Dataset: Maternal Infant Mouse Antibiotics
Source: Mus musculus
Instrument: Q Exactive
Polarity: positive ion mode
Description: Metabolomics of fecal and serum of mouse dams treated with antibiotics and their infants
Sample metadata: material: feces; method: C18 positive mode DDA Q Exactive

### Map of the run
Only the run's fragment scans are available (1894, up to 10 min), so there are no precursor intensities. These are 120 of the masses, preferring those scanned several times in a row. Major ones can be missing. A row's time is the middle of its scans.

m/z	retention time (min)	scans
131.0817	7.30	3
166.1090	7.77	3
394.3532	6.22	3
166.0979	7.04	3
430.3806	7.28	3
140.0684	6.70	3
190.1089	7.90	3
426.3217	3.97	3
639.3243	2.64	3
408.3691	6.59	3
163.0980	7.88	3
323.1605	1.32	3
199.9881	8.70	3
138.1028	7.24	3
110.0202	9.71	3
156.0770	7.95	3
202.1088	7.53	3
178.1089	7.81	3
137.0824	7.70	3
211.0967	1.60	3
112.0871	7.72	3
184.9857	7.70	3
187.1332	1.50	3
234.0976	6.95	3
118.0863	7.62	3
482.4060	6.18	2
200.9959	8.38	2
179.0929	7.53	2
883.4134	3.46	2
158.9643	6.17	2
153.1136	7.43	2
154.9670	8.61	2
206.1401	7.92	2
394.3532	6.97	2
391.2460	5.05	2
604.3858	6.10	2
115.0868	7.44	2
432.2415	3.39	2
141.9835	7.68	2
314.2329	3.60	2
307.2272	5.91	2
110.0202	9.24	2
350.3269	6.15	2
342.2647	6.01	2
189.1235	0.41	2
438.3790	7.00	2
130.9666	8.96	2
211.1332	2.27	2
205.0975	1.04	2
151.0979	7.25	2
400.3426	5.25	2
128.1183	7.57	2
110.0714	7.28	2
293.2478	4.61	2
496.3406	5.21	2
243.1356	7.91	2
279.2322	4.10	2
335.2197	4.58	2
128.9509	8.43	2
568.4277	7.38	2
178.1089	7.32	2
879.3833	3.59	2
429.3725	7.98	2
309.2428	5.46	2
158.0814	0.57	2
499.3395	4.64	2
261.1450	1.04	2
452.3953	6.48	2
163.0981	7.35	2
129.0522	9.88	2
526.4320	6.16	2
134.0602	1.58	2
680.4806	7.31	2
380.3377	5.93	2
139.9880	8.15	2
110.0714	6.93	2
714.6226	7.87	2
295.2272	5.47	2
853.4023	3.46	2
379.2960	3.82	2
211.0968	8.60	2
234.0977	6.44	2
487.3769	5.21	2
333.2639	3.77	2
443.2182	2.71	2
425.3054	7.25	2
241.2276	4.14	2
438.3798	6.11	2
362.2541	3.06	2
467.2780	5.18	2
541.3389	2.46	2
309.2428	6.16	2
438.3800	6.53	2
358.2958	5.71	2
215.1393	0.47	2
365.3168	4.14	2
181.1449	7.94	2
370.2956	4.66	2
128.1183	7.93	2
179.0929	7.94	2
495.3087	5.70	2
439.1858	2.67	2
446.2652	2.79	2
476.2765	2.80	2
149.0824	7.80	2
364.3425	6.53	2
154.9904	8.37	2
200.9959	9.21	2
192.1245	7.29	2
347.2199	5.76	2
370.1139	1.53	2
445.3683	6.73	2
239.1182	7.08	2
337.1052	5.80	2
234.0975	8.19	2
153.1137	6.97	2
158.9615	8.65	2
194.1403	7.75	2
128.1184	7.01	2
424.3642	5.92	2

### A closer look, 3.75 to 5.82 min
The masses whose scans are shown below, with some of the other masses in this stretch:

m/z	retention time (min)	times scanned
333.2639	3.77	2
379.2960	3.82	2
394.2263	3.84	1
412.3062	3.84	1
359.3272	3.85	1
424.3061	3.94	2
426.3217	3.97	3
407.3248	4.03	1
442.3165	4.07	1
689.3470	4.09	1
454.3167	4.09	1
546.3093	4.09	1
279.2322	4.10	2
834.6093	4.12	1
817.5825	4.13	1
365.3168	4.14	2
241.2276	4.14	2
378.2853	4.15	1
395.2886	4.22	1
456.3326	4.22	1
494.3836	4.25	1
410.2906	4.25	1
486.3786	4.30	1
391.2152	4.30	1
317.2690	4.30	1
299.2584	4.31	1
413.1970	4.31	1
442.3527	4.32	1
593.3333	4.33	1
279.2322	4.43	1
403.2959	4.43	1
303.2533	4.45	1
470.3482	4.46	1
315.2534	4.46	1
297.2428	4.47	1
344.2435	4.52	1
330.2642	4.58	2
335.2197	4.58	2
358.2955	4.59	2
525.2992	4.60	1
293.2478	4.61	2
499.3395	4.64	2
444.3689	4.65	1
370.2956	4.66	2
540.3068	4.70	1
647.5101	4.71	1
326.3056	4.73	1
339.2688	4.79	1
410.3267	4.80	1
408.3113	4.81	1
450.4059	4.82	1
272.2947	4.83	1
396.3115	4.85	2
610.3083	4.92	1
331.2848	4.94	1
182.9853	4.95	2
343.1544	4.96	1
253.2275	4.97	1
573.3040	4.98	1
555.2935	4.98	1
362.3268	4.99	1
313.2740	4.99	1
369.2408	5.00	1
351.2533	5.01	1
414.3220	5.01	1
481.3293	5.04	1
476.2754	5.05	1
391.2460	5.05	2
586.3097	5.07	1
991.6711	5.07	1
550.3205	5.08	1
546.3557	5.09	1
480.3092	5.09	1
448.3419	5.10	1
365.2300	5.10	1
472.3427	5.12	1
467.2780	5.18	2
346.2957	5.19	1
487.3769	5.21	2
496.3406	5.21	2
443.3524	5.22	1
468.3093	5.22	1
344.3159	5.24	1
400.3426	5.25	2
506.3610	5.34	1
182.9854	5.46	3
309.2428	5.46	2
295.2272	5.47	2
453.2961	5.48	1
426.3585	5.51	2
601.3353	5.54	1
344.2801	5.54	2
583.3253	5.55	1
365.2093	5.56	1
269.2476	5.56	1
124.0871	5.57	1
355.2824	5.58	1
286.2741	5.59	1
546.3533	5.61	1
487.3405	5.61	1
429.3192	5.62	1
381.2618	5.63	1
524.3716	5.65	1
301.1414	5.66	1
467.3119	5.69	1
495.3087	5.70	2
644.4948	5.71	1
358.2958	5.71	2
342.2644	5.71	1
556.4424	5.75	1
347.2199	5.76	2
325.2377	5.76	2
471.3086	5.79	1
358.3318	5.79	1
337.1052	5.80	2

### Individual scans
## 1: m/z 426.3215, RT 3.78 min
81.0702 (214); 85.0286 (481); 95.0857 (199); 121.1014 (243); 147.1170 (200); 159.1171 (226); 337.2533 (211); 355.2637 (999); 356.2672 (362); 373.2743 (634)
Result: acylcarnitine; CAR 17:2;O; C24H43NO5; [M+H]+.
Peaks: 81.0702 C6H9+; 85.0286 C4H5O2+; 95.0857 C7H11+; 121.1014 C9H13+; 147.1170 C11H15+; 159.1171 C12H15+; 337.2533 C24H33O+; 355.2637 C24H35O2+; 373.2743 C24H37O3+ loss of 2 H2O + NH3

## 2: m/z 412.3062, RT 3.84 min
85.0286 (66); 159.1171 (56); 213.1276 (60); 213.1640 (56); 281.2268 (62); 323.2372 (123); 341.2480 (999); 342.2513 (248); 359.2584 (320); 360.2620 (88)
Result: Composition C23H42NO5+; not identified further. Class: Steroids and steroid derivatives.
Peaks: 85.0286 C4H5O2+; 159.1171 C12H15+; 213.1276 C15H17O+; 213.1640 C16H21+; 281.2268 C21H29+; 323.2372 C23H31O+; 341.2480 C23H33O2+; 359.2584 C23H35O3+ loss of 2 H2O + NH3

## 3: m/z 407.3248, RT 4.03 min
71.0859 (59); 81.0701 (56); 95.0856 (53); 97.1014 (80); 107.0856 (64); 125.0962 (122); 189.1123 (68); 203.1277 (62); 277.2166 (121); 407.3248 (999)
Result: C22H44N2NaO3+; most likely C22H44N2O3 as [M+Na]+. No structure assigned. This ion alone may not settle the call.
Peaks: 71.0859 C5H11+; 81.0701 C6H9+; 95.0856 C7H11+; 97.1014 C7H13+; 107.0856 C8H11+; 125.0962 C8H13O+; 407.3248 C22H44N2NaO3+ precursor

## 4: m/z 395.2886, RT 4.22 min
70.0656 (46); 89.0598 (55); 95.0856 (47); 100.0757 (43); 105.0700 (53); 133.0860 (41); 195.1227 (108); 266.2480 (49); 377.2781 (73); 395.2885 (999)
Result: C20H40N2NaO4+; most likely C20H40N2O4 as [M+Na]+. No structure assigned. Class: Carboxylic acids and derivatives. This ion alone may not settle the call.
Peaks: 70.0656 C4H8N+; 95.0856 C7H11+; 100.0757 C5H10NO+; 105.0700 C8H9+; 266.2480 C17H32NO+ loss of C3H8NNaO3; 377.2781 C20H38N2NaO3+ loss of H2O; 395.2885 C20H40N2NaO4+ precursor

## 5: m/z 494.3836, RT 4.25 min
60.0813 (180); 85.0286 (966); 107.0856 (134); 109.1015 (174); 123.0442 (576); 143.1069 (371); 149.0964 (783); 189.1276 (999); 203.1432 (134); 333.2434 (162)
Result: Lipid: CAR 22:3;O (C29H51NO5, [M+H]+). The places of the oxygens and of any double bond are not determined.
Peaks: 60.0813 C3H10N+; 85.0286 C4H5O2+; 107.0856 C8H11+; 109.1015 C8H13+; 123.0442 C7H7O2+; 143.1069 C8H15O2+; 149.0964 C10H13O+; 189.1276 C13H17O+; 203.1432 C14H19O+; 333.2434 C21H33O3+ loss of C8H19NO2

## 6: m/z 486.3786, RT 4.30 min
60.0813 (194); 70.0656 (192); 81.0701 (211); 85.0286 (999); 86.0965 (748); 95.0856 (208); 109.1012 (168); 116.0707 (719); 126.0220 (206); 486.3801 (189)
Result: [M+H]+ of CAR 20:1;O2, C27H51NO6 (rule-based lipid annotation).
Peaks: 60.0813 C3H10N+; 70.0656 C4H8N+; 81.0701 C6H9+; 85.0286 C4H5O2+; 86.0965 C5H12N+; 95.0856 C7H11+; 109.1012 C8H13+; 116.0707 C5H10NO2+; 486.3801 C27H52NO6+ precursor

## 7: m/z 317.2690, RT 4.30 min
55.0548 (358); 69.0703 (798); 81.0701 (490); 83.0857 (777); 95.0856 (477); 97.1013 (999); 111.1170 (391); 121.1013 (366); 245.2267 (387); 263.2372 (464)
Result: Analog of FA 18:1;O2; mass difference +2.0157, +H2. Ion C18H37O4+, neutral C18H36O4. The scaffold is a hypothesis.
Peaks: 55.0548 C4H7+; 69.0703 C5H9+; 81.0701 C6H9+; 83.0857 C6H11+; 95.0856 C7H11+; 97.1013 C7H13+; 111.1170 C8H15+; 121.1013 C9H13+; 263.2372 C18H31O+ loss of 3 H2O

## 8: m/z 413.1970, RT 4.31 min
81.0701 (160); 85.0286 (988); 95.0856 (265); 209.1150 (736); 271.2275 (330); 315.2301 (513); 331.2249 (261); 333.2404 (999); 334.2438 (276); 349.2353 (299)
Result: C19H34NaO6S+; most likely C19H34O6S as [M+Na]+. No structure assigned.
Peaks: 81.0701 C6H9+; 85.0286 C4H5O2+; 95.0856 C7H11+; 209.1150 C10H18NaO3+; 271.2275 C16H31O3+ loss of C3H3NaO3S; 315.2301 C19H32NaO2+ loss of H2O4S; 331.2249 C19H32NaO3+ loss of H2O3S; 333.2404 C19H34NaO3+ loss of SO3; 349.2353 C19H34NaO4+ loss of O2S

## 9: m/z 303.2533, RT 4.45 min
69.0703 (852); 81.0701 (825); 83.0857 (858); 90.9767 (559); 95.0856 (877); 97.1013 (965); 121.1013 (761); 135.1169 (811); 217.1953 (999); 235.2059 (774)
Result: C17H35O4+; most likely C17H34O4 as [M+H]+. No structure assigned. Class: Fatty Acyls.
Candidates for C17H34O4 [M+H]+, with the chance of each: methyl 10,16-dihydroxyhexadecanoate, COC(=O)CCCCCCCCC(O)CCCCCCO, p=0.28; methyl 9,16-dihydroxyhexadecanoate, COC(=O)CCCCCCCC(O)CCCCCCCO, p=0.14; methyl 7,16-dihydroxyhexadecanoate, COC(=O)CCCCCC(O)CCCCCCCCCO, p=0.04; methyl 8,16-dihydroxyhexadecanoate, COC(=O)CCCCCCC(O)CCCCCCCCO, p=0.03; something else, p=0.51
Peaks: 69.0703 C5H9+; 81.0701 C6H9+; 83.0857 C6H11+; 95.0856 C7H11+; 97.1013 C7H13+; 121.1013 C9H13+; 135.1169 C10H15+; 217.1953 C16H25+; 235.2059 C16H27O+

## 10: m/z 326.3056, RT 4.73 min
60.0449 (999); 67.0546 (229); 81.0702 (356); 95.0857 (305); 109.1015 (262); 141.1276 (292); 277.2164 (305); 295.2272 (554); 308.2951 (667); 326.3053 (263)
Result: C20H40NO2+; most likely C20H39NO2 as [M+H]+. No structure assigned.
Peaks: 60.0449 C2H6NO+; 67.0546 C5H7+; 81.0702 C6H9+; 95.0857 C7H11+; 109.1015 C8H13+; 141.1276 C9H17O+ loss of C11H23NO; 308.2951 C20H38NO+ loss of H2O; 326.3053 C20H40NO2+ precursor

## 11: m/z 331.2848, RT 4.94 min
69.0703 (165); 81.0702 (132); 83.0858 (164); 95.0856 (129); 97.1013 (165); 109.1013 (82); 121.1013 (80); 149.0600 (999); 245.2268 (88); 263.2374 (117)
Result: C19H39O4+; most likely C19H38O4 as [M+H]+. No structure assigned.

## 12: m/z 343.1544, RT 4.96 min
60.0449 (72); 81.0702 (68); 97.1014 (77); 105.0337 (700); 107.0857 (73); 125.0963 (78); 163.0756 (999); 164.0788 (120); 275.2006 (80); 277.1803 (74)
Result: [M+H]+ of C20H22O5; a weak lead is Di(propylene glycol) dibenzoate, CC(COCC(C)OC(=O)c1ccccc1)OC(=O)c1ccccc1 or something close to it. This scan alone may not settle the call.
Candidates for C20H22O5 [M+H]+, with the chance of each: Di(propylene glycol) dibenzoate, CC(COCC(C)OC(=O)c1ccccc1)OC(=O)c1ccccc1, p=0.28; 2-(2-benzoyloxypropoxy)propyl benzoate, CC(COC(=O)c1ccccc1)OCC(C)OC(=O)c1ccccc1, p=0.17; 3-(3-benzoyloxypropoxy)propyl benzoate, O=C(OCCCOCCCOC(=O)c1ccccc1)c1ccccc1, p=0.06; something else, p=0.49
Peaks: 81.0702 C6H9+; 97.1014 C7H13+; 105.0337 C7H5O+; 107.0857 C8H11+; 125.0963 C8H13O+; 163.0756 C10H11O2+ loss of C10H12O3

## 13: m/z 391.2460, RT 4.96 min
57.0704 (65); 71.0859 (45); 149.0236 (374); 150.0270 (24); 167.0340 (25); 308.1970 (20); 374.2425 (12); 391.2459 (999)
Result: C21H36NaO5+; most likely C21H36O5 as [M+Na]+. No structure assigned. This scan alone may not settle the call.
Peaks: 57.0704 C4H9+; 71.0859 C5H11+; 149.0236 C8H5O3+; 167.0340 C8H7O4+; 391.2459 C21H36NaO5+ precursor

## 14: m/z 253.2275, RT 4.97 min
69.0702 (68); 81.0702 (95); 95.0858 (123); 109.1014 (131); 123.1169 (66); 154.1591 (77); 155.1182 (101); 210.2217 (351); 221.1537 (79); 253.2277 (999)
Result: Best ion formula, uncertain: C15H29N2O+. This scan alone may not settle the call.
Peaks: 69.0702 C5H9+ loss of C10H20N2O; 81.0702 C6H9+ loss of C9H20N2O; 95.0858 C7H11+ loss of C8H18N2O; 109.1014 C8H13+ loss of C7H16N2O; 123.1169 C9H15+ loss of C6H14N2O; 154.1591 C10H20N+ loss of C5H9NO; 155.1182 C8H15N2O+ loss of C7H14; 210.2217 C14H28N+ loss of HNCO; 253.2277 C15H29N2O+ precursor

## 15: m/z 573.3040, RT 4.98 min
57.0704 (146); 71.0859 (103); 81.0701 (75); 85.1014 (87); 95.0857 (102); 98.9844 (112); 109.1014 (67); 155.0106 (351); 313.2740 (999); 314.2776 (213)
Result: Probably LPI 16:0, C25H49O12P, as [M+H]+.
Peaks: 57.0704 C4H9+; 71.0859 C5H11+; 81.0701 C6H9+; 85.1014 C6H13+; 95.0857 C7H11+; 98.9844 H4O4P+; 109.1014 C8H13+; 155.0106 C3H8O5P+; 313.2740 C19H37O3+

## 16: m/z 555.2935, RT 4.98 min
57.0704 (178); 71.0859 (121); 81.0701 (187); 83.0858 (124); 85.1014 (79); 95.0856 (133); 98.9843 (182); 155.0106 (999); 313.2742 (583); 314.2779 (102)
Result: Elutes with scan 15, and the two masses fit one molecule, C25H49O12P, as [M+H]+ there and [M+H-H2O]+ here. Tentatively the lipid LPI 16:0 (C25H49O12P, [M+H-H2O]+).
Peaks: 57.0704 C4H9+; 71.0859 C5H11+; 81.0701 C6H9+; 83.0858 C6H11+; 85.1014 C6H13+; 95.0856 C7H11+; 98.9843 H4O4P+; 155.0106 C3H8O5P+; 313.2742 C19H37O3+

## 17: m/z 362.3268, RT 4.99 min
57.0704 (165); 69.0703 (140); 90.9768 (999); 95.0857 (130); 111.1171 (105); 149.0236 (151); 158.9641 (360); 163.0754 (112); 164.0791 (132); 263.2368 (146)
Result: Composition C20H44NO4+; not identified further. This scan alone may not settle the call. Much of the strong signal is not assigned to this ion.

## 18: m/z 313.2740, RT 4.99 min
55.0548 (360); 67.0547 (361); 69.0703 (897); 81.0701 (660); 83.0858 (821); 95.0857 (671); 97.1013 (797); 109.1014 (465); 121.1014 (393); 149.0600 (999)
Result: Comes out with scan 11, and together they fit one molecule, C19H38O4, as [M+H]+ there and [M+H-H2O]+ here. So this ion is probably C19H37O3+.
Peaks: 55.0548 C4H7+; 67.0547 C5H7+; 69.0703 C5H9+; 81.0701 C6H9+; 83.0858 C6H11+; 95.0857 C7H11+; 97.1013 C7H13+; 109.1014 C8H13+; 121.1014 C9H13+

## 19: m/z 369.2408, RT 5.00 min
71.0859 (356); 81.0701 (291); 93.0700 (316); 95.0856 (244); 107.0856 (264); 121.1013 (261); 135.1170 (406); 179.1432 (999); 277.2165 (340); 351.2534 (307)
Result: Appears at about the same time as scan 11, and together they fit one molecule, C19H38O4, as [M+H]+ there and [M+K]+ here. From this scan alone: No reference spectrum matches. Candidate ion formulas, none certain: C22H34NaO3+, score 0.25. Small ions: 135.1170 C10H15+, 121.1013 C9H13+, 107.0856 C8H11+, 95.0856 C7H11+, 93.0700 C7H9+, 81.0701 C6H9+, 71.0859 C5H11+.

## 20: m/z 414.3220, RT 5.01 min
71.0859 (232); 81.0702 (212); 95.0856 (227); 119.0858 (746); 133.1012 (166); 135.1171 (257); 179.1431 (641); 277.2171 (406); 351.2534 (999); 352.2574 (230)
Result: C23H44NO5+; most likely C23H40O5 as [M+NH4]+. No structure assigned.
Peaks: 71.0859 C5H11+; 81.0702 C6H9+; 95.0856 C7H11+; 119.0858 C9H11+; 133.1012 C10H13+; 135.1171 C10H15+; 179.1431 C12H19O+; 351.2534 C21H35O4+

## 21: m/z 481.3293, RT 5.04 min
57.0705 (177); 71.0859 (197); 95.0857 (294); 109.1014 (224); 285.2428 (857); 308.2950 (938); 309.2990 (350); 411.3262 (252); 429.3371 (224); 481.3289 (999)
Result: Best ion formula, uncertain: C29H46NaO4+. This ion alone may not settle the call.
Peaks: 57.0705 C4H9+; 71.0859 C5H11+; 95.0857 C7H11+; 109.1014 C8H13+; 285.2428 C17H33O3+ loss of C12H13NaO; 411.3262 C28H43O2+ loss of CH3NaO2; 429.3371 C28H45O3+ loss of CHNaO; 481.3289 C29H46NaO4+ precursor

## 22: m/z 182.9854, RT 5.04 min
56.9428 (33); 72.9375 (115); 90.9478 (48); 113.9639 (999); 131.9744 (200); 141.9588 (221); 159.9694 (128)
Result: Reads as inorganic or metal-containing ion.

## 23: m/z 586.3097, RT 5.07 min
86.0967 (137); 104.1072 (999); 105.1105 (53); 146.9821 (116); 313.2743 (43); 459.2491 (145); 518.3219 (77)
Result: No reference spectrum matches. No confident formula. Small ions: 104.1072 C5H14NO+, 86.0967 C5H12N+.

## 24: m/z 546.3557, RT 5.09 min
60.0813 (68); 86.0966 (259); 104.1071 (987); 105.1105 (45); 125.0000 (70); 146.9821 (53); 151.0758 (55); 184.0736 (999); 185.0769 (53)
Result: Tentatively the lipid LPC 20:3 (C28H52NO7P, [M+H]+).
Peaks: 60.0813 C3H10N+; 86.0966 C5H12N+; 104.1071 C5H14NO+; 125.0000 C2H6O4P+; 151.0758 C9H11O2+; 184.0736 C5H15NO4P+

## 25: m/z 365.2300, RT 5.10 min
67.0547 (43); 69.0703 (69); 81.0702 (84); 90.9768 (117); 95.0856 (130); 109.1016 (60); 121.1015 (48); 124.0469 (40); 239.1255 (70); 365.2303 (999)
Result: Best ion formula, uncertain: C19H34NaO5+. This scan alone may not settle the call.
Peaks: 67.0547 C5H7+; 69.0703 C5H9+; 81.0702 C6H9+; 95.0856 C7H11+; 109.1016 C8H13+; 121.1015 C9H13+; 239.1255 C11H20NaO4+ loss of C8H14O; 365.2303 C19H34NaO5+ precursor

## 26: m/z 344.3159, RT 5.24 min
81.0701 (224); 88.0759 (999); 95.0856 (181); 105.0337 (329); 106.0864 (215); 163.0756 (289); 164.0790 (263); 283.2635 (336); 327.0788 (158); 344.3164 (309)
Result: C20H42NO3+; most likely C20H41NO3 as [M+H]+. No structure assigned. Class: Fatty Acyls.
Candidates for C20H41NO3 [M+H]+, with the chance of each: N,N-bis(2-hydroxyethyl)hexadecanamide, CCCCCCCCCCCCCCCC(=O)N(CCO)CCO, p=0.55; 2-(2-hydroxyethylamino)ethyl hexadecanoate, CCCCCCCCCCCCCCCC(=O)OCCNCCO (in silico), p=0.04; something else, p=0.41
Peaks: 81.0701 C6H9+; 88.0759 C4H10NO+; 95.0856 C7H11+; 106.0864 C4H12NO2+; 283.2635 C18H35O2+ loss of C2H7NO; 344.3164 C20H42NO3+ precursor

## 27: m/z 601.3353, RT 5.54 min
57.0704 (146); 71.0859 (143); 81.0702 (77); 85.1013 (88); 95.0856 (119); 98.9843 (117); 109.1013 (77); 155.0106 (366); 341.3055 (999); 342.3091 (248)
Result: Probably LPI 18:0, C27H53O12P, as [M+H]+.
Peaks: 57.0704 C4H9+; 71.0859 C5H11+; 81.0702 C6H9+; 85.1013 C6H13+; 95.0856 C7H11+; 98.9843 H4O4P+; 109.1013 C8H13+; 155.0106 C3H8O5P+; 341.3055 C21H41O3+

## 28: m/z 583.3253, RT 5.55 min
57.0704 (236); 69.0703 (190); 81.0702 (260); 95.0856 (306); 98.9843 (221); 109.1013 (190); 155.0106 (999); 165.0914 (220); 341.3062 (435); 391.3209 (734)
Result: Probably LPI 18:0, C27H53O12P, as [M+H-H2O]+. This scan alone may not settle the call.
Peaks: 57.0704 C4H9+; 69.0703 C5H9+; 81.0702 C6H9+; 95.0856 C7H11+; 98.9843 H4O4P+; 109.1013 C8H13+; 155.0106 C3H8O5P+; 165.0914 C10H13O2+; 341.3062 C21H41O3+; 391.3209 C25H43O3+

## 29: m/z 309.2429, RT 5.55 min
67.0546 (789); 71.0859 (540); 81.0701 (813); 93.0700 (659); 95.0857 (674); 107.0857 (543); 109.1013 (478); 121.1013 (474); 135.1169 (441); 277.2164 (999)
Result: Tentatively the lipid FA 18:3;O methyl ester (C19H32O3, [M+H]+).
Peaks: 67.0546 C5H7+; 71.0859 C5H11+; 81.0701 C6H9+; 93.0700 C7H9+; 95.0857 C7H11+; 107.0857 C8H11+; 109.1013 C8H13+; 121.1013 C9H13+ loss of C10H20O3; 135.1169 C10H15+ loss of C9H18O3; 277.2164 C18H29O2+ loss of CH4O

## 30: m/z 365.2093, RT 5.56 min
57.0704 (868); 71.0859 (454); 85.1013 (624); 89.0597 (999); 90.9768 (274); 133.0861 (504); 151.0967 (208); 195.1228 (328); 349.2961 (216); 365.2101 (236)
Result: C19H34KO4+; most likely C19H34O4 as [M+K]+. No structure assigned. This ion alone may not settle the call.
Peaks: 57.0704 C4H9+; 71.0859 C5H11+; 85.1013 C6H13+; 151.0967 C6H15O4+; 365.2101 C19H34KO4+ precursor

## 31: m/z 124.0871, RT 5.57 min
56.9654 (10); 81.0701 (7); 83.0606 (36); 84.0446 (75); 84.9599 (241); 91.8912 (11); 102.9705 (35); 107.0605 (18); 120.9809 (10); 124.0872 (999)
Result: Best ion formula, uncertain: C6H10N3+. This spectrum alone may not be enough to confirm it.

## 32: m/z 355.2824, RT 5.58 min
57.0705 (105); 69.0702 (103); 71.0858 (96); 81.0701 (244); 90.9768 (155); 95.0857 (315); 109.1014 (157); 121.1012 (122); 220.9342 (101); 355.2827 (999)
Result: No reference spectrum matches. No confident formula. Small ions: 121.1012 C9H13+, 109.1014 C8H13+, 95.0857 C7H11+, 81.0701 C6H9+, 71.0858 C5H11+, 69.0702 C5H9+, 57.0705 C4H9+.

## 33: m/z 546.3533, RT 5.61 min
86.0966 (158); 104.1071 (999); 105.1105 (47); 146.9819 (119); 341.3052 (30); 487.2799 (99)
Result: C26H54NNaO7P+; most likely C26H54NO7P as [M+Na]+. No structure assigned. Class: Glycerophospholipids.
Peaks: 86.0966 C5H12N+; 104.1071 C5H14NO+; 146.9819 C2H5NaO4P+; 487.2799 C23H45NaO7P+ loss of C3H9N

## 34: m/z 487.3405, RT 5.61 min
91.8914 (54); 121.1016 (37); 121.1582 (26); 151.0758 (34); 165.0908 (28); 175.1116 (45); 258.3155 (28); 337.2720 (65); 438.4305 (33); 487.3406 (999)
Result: Best ion formula, uncertain: C28H48NaO5+. This scan alone may not settle the call.

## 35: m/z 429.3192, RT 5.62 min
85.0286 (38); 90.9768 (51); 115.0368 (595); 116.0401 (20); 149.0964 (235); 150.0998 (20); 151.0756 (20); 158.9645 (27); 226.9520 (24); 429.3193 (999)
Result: C22H46NaO6+; most likely C22H46O6 as [M+Na]+. No structure assigned.
Peaks: 85.0286 C4H5O2+; 115.0368 C3H8NaO3+; 149.0964 C10H13O+; 429.3193 C22H46NaO6+ precursor

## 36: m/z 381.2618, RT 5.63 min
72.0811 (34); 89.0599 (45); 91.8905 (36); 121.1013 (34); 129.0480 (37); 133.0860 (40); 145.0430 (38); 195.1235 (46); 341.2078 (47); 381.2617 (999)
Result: Composition C20H38NaO5+; not identified further. This ion alone may not settle the call.

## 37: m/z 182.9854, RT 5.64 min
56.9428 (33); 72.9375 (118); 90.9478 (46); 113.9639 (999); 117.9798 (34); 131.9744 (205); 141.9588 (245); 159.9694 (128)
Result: Reads as inorganic or metal-containing ion.

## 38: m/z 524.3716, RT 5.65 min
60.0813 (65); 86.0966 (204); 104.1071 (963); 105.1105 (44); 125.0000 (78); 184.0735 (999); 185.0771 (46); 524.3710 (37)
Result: Appears at about the same time as scan 33, and together they fit one molecule, C26H54NO7P, as [M+Na]+ there and [M+H]+ here. LPC 18:0, C26H54NO7P, [M+H]+; lysophosphatidylcholine by its class-specific fragments.
Peaks: 60.0813 C3H10N+; 86.0966 C5H12N+; 104.1071 C5H14NO+; 125.0000 C2H6O4P+; 184.0735 C5H15NO4P+; 524.3710 C26H55NO7P+ precursor

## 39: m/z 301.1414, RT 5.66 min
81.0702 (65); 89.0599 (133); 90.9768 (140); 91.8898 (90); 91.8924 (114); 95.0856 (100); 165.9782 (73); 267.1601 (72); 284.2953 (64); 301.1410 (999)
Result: Best ion formula, uncertain: C16H22NaO4+. This scan alone may not settle the call.

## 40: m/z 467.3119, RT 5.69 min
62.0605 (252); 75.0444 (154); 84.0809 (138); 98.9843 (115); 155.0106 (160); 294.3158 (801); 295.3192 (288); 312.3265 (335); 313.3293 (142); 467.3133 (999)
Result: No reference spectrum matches. No confident formula. Small ions: 84.0809 C5H10N+, 75.0444 C3H7O2+, 62.0605 C2H8NO+.

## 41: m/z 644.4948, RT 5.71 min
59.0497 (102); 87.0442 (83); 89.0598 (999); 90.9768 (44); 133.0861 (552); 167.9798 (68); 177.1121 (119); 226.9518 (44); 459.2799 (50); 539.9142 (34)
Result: C32H70NO11+; most likely C32H66O11 as [M+NH4]+. No structure assigned. Class: Organooxygen compounds.
Candidates for C32H66O11 [M+NH4]+, with the chance of each: CCCCCCCCCCCCOCCOCCOCCOCCOCCOCCOCCOCCOCCOCCO, p=0.37; CC(C)CC(C)CC(CC(C)C)OCCOCCOCCOCCOCCOCCOCCOCCOCCOCCO, p=0.06; CCCCCCCCCCC(C)OCCOCCOCCOCCOCCOCCOCCOCCOCCOCCO (in silico), p=0.04; something else, p=0.53
Peaks: 59.0497 C3H7O+; 87.0442 C4H7O2+; 89.0598 C4H9O2+; 133.0861 C6H13O3+; 177.1121 C8H17O4+; 459.2799 C20H43O11+ loss of C12H27N

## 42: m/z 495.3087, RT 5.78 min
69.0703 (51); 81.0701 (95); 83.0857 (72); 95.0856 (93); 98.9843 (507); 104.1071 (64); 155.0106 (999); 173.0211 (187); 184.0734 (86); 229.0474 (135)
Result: C24H48O8P+; most likely C24H47O8P as [M+H]+. No structure assigned. Class: Glycerophospholipids.
Peaks: 69.0703 C5H9+; 81.0701 C6H9+; 83.0857 C6H11+; 95.0856 C7H11+; 98.9843 H4O4P+; 155.0106 C3H8O5P+; 173.0211 C3H10O6P+; 229.0474 C6H14O7P+

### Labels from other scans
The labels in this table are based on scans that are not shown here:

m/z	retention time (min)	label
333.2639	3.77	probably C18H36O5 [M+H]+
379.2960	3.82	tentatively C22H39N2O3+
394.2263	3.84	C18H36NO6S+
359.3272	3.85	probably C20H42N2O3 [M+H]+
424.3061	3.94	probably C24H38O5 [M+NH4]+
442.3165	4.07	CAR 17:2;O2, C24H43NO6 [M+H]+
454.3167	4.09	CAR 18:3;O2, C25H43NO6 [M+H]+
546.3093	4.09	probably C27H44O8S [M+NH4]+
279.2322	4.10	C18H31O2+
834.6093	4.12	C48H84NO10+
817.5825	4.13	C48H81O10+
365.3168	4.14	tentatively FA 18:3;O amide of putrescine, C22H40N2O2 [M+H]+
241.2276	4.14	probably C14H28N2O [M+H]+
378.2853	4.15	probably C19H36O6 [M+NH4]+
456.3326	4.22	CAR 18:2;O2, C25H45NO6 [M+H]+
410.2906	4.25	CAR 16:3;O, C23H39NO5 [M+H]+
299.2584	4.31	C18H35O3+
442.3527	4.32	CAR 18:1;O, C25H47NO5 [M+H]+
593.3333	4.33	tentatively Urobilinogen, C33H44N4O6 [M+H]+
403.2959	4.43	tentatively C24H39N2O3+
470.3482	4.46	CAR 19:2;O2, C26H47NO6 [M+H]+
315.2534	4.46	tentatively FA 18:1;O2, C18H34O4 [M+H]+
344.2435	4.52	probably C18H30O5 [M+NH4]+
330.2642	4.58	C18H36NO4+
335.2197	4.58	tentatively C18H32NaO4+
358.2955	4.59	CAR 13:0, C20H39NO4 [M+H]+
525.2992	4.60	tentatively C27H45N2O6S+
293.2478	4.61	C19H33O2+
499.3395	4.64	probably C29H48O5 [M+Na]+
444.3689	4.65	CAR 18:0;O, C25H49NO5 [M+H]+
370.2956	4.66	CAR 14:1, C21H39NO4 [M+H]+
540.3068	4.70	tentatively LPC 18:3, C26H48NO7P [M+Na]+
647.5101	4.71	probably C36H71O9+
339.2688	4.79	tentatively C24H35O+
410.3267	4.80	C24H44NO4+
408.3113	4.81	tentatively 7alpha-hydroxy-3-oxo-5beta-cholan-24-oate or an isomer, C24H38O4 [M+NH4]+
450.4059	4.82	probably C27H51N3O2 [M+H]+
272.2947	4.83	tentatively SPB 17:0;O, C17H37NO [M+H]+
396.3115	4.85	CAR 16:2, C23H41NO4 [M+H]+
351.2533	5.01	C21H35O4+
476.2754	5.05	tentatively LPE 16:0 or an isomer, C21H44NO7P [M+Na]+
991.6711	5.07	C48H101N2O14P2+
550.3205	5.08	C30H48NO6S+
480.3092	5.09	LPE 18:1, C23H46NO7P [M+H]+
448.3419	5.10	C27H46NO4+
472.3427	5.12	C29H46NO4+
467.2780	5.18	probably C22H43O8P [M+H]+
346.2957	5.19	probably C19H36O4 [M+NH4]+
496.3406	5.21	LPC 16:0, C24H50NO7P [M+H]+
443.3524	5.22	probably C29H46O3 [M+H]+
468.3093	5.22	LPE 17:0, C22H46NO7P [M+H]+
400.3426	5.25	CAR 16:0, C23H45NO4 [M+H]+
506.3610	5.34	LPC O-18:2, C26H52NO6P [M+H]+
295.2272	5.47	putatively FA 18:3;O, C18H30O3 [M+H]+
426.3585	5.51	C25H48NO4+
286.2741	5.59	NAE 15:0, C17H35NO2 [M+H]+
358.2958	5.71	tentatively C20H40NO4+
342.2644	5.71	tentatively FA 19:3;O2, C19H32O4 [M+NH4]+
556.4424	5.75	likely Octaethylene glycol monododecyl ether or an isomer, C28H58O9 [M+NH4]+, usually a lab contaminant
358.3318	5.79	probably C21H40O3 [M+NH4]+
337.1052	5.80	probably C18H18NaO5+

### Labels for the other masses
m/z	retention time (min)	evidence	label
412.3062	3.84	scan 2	C23H42NO5+
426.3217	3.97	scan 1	CAR 17:2;O, C24H43NO5 [M+H]+
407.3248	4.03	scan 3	probably C22H44N2O3 [M+Na]+
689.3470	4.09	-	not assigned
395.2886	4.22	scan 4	probably C20H40N2O4 [M+Na]+
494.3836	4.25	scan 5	CAR 22:3;O, C29H51NO5 [M+H]+
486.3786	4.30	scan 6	CAR 20:1;O2, C27H51NO6 [M+H]+
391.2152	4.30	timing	probably [M+H]+ of the molecule that gives 413.1970 (C19H34O6S)
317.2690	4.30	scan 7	C18H37O4+
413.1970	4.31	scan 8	probably C19H34O6S [M+Na]+
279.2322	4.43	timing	probably [M+H-2H2O]+ of the molecule that gives 315.2534 (tentatively FA 18:1;O2)
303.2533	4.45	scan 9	probably C17H34O4 [M+H]+
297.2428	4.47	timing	probably [M+H-H2O]+ of the molecule that gives 315.2534 (tentatively FA 18:1;O2)
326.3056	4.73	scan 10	probably C20H39NO2 [M+H]+
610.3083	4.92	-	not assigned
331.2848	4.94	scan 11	probably C19H38O4 [M+H]+
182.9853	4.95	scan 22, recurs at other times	probably an inorganic or metal-containing ion (perhaps background, or a peak's tail)
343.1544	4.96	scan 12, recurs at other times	tentatively Di(propylene glycol) dibenzoate or an isomer, C20H22O5 [M+H]+, usually a lab contaminant (perhaps background, or a peak's tail)
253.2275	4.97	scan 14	tentatively C15H29N2O+
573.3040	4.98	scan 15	likely LPI 16:0, C25H49O12P [M+H]+
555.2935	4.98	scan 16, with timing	probably [M+H-H2O]+ of the molecule that gives 573.3040 (likely LPI 16:0)
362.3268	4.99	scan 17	probably C20H44NO4+ (the spectrum may be mixed)
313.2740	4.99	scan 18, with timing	probably [M+H-H2O]+ of the molecule that gives 331.2848 (C19H38O4)
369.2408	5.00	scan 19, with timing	probably [M+K]+ of the molecule that gives 331.2848 (C19H38O4)
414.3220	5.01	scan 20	probably C23H40O5 [M+NH4]+
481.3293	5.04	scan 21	tentatively C29H46NaO4+
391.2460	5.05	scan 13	probably C21H36O5 [M+Na]+
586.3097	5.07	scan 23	not assigned
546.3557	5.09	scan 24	tentatively LPC 20:3, C28H52NO7P [M+H]+
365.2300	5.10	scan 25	tentatively C19H34NaO5+
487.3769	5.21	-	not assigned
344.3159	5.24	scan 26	probably C20H41NO3 [M+H]+
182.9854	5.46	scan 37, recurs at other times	probably an inorganic or metal-containing ion (perhaps background, or a peak's tail)
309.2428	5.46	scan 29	tentatively FA 18:3;O methyl ester, C19H32O3 [M+H]+
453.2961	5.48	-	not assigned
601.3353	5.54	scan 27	likely LPI 18:0, C27H53O12P [M+H]+
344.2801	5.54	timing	probably [M+NH4]+ of the molecule that gives 365.2093 (C19H34O4)
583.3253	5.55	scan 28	likely LPI 18:0, C27H53O12P [M+H-H2O]+
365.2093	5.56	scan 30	probably C19H34O4 [M+K]+
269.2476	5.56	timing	probably [M+H-NH3]+ of the molecule that gives 286.2741 (NAE 15:0)
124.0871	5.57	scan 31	tentatively C6H10N3+
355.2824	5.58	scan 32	not assigned
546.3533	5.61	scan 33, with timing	probably [M+Na]+ of the molecule that gives 524.3716 (LPC 18:0)
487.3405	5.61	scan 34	tentatively C28H48NaO5+
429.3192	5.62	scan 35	probably C22H46O6 [M+Na]+
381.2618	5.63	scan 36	probably C20H38NaO5+
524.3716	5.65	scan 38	LPC 18:0, C26H54NO7P [M+H]+
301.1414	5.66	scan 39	tentatively C16H22NaO4+
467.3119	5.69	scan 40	not assigned
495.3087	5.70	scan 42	probably C24H47O8P [M+H]+
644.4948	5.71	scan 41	probably C32H66O11 [M+NH4]+
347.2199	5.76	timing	probably [M+Na]+ of the molecule that gives 342.2644 (tentatively FA 19:3;O2)
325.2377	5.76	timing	probably [M+H]+ of the molecule that gives 342.2644 (tentatively FA 19:3;O2)
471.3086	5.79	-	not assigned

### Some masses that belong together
- At 4.31 min, 2 masses probably come from one molecule, C19H34O6S: 413.1970 [M+Na]+ and 391.2152 [M+H]+.
- At 4.46 min, 3 masses probably come from one molecule, tentatively FA 18:1;O2 (C18H34O4): 315.2534 [M+H]+, 297.2428 [M+H-H2O]+ and 279.2322 [M+H-2H2O]+.
- At 4.94 min, 3 masses probably come from one molecule, C19H38O4: 331.2848 [M+H]+, 369.2408 [M+K]+ and 313.2740 [M+H-H2O]+.
- At 4.98 min, 2 masses probably come from one molecule, likely LPI 16:0 (C25H49O12P): 573.3040 [M+H]+ and 555.2935 [M+H-H2O]+.
- At 5.56 min, 2 masses probably come from one molecule, C19H34O4: 365.2093 [M+K]+ and 344.2801 [M+NH4]+.
- At 5.59 min, 2 masses probably come from one molecule, NAE 15:0 (C17H35NO2): 286.2741 [M+H]+ and 269.2476 [M+H-NH3]+.
- At 5.65 min, 2 masses probably come from one molecule, LPC 18:0 (C26H54NO7P): 524.3716 [M+H]+ and 546.3533 [M+Na]+.
- At 5.71 min, 3 masses probably come from one molecule, tentatively FA 19:3;O2 (C19H32O4): 342.2644 [M+NH4]+, 325.2377 [M+H]+ and 347.2199 [M+Na]+.